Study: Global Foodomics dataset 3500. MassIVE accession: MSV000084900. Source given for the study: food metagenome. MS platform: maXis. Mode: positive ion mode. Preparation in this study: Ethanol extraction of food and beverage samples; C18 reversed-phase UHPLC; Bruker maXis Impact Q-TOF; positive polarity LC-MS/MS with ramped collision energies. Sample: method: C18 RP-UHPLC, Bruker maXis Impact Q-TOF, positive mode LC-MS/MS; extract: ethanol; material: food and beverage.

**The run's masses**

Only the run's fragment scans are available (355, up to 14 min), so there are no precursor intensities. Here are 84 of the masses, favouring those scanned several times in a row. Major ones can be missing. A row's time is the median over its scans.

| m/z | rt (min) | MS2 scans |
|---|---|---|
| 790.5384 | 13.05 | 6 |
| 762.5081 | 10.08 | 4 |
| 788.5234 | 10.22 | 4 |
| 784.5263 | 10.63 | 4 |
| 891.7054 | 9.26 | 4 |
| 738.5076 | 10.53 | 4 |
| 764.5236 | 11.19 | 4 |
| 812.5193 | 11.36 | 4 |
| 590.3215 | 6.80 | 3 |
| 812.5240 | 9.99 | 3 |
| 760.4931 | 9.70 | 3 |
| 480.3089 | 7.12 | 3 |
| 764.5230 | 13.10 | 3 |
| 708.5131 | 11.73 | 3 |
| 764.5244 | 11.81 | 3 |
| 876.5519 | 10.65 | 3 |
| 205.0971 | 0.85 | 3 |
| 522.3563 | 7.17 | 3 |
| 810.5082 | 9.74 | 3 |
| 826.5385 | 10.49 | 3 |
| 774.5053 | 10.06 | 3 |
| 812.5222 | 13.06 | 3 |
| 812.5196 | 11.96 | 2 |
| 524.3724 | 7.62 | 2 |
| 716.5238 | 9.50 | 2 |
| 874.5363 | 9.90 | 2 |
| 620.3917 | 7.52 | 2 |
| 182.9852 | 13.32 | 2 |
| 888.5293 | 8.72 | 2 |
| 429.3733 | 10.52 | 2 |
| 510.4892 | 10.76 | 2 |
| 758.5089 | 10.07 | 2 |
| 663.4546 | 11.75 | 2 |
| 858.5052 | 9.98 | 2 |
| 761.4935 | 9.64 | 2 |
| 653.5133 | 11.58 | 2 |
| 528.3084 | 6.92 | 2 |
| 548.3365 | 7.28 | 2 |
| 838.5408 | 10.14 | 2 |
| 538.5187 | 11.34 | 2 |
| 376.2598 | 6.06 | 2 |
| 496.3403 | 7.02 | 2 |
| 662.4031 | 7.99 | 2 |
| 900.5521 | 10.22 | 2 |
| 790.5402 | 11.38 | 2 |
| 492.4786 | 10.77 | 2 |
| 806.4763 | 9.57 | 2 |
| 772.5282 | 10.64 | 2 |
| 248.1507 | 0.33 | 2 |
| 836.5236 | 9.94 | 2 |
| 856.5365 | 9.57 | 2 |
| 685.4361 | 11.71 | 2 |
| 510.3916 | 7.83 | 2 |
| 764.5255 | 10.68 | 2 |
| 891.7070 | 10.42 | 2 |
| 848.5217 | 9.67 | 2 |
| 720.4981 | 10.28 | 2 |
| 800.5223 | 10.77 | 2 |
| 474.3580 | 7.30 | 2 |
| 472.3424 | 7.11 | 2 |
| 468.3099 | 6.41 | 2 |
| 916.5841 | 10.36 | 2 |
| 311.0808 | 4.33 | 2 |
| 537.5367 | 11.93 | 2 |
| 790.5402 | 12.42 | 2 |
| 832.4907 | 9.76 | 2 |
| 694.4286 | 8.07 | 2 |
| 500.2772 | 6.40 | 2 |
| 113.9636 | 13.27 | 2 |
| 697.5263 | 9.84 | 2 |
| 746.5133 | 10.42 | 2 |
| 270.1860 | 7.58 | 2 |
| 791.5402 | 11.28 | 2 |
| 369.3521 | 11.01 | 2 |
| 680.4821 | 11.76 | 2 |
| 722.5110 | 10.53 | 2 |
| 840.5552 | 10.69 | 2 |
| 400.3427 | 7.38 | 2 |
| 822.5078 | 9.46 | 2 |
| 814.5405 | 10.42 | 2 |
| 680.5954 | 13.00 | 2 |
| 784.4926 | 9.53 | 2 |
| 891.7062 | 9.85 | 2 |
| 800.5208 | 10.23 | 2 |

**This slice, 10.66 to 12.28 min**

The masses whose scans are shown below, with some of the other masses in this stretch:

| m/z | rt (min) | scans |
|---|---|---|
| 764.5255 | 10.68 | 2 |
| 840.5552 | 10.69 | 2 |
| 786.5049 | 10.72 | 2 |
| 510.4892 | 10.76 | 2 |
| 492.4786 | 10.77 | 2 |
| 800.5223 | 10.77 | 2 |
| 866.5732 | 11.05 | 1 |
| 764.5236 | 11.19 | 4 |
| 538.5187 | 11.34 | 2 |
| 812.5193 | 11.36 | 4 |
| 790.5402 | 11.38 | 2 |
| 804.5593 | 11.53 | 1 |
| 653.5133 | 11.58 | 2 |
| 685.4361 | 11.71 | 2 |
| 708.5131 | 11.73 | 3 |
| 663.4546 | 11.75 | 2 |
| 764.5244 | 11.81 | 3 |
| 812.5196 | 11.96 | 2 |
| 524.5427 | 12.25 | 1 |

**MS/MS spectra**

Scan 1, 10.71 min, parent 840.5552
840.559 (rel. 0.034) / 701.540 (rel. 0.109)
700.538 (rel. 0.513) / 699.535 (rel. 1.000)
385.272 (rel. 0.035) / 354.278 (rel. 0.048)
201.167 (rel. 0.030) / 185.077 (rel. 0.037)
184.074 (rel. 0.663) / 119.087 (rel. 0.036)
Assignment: The ion is C49H79NO8P+. Class: Glycerophospholipids.
Annotated peaks:
840.559 C49H79NO8P+ precursor
699.535 C47H71O4+

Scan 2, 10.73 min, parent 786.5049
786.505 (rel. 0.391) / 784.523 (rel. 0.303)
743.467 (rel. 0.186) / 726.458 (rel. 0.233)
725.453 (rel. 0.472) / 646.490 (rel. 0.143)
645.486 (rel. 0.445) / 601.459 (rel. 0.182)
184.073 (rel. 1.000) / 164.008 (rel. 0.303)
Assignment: The ion is C43H74NNaO8P+. Class: Glycerophospholipids.
Annotated peaks:
786.505 C43H74NNaO8P+ precursor
725.453 C41H67NaO7P+ (C2H7NO lost)
164.008 C2H8NNaO4P+

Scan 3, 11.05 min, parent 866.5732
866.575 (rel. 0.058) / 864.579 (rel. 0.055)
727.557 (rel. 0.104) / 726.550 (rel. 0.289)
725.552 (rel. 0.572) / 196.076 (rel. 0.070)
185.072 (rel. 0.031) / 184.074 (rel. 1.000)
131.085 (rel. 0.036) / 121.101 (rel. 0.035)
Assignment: Tentative composition C51H81NO8P+.
Annotated peaks:
866.575 C51H81NO8P+ precursor
725.552 C49H73O4+
196.076 C13H10NO+

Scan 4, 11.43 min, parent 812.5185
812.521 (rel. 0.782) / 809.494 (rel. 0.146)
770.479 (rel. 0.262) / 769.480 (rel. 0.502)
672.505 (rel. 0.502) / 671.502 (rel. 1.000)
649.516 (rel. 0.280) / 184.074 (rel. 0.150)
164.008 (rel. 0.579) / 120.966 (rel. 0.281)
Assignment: The ion is C45H76NNaO8P+. Class: Glycerophospholipids.
Annotated peaks:
812.521 C45H76NNaO8P+ precursor
769.480 C43H71NaO8P+ (C2H5N lost)
164.008 C2H8NNaO4P+

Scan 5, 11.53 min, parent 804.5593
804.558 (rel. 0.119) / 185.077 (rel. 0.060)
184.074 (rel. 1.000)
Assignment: Lipid: PC 38:7 (C46H78NO8P, [M+H]+).

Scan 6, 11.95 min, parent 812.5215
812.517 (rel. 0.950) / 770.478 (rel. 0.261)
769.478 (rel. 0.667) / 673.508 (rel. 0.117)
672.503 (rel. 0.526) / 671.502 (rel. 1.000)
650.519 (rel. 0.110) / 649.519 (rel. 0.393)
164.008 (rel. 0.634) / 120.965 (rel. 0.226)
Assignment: The ion is C45H76NNaO8P+. Class: Glycerophospholipids.
Annotated peaks:
812.517 C45H76NNaO8P+ precursor
769.478 C43H71NaO8P+ (C2H5N lost)
164.008 C2H8NNaO4P+

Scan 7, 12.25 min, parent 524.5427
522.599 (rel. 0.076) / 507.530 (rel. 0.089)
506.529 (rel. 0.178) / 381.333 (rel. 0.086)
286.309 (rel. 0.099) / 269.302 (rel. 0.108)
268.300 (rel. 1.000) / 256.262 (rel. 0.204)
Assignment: Likely formula C34H69NO2 ([M+H]+, ion C34H70NO2+).
Annotated peaks:
506.529 C34H68NO+ (H2O lost)
286.309 C18H40NO+
268.300 C18H38N+

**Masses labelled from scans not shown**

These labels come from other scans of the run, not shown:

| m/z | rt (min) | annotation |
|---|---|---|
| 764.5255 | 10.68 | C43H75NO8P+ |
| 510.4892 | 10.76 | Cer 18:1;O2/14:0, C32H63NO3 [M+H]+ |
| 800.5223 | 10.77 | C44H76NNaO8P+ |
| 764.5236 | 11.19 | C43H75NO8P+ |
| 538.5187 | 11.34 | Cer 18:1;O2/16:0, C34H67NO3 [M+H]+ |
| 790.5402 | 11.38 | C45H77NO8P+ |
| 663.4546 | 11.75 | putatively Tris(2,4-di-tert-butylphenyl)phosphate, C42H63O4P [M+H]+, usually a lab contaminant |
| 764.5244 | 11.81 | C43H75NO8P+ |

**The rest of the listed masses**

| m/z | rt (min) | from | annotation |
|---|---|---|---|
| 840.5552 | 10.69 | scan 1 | C49H79NO8P+ |
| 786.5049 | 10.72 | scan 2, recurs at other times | C43H74NNaO8P+ (perhaps background, or a peak's tail) |
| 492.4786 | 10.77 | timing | probably [M+H-H2O]+ of the molecule that gives 510.4892 (Cer 18:1;O2/14:0) |
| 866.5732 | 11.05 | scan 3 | tentatively C51H81NO8P+ |
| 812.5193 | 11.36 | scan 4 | C45H76NNaO8P+ |
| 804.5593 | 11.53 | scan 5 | PC 38:7, C46H78NO8P [M+H]+ |
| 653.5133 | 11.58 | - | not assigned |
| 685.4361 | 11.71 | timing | probably [M+Na]+ of the molecule that gives 663.4546 (putatively Tris(2,4-di-tert-butylphenyl)phosphate), usually a lab contaminant |
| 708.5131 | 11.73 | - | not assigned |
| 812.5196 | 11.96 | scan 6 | C45H76NNaO8P+ |
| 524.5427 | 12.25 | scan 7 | probably C34H69NO2 [M+H]+ |

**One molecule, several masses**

- At 10.76 min, 2 masses probably come from one molecule, Cer 18:1;O2/14:0 (C32H63NO3): 510.4892 [M+H]+ and 492.4786 [M+H-H2O]+.
- At 11.75 min, 2 masses probably come from one molecule, putatively Tris(2,4-di-tert-butylphenyl)phosphate (C42H63O4P), usually a lab contaminant: 663.4546 [M+H]+ and 685.4361 [M+Na]+.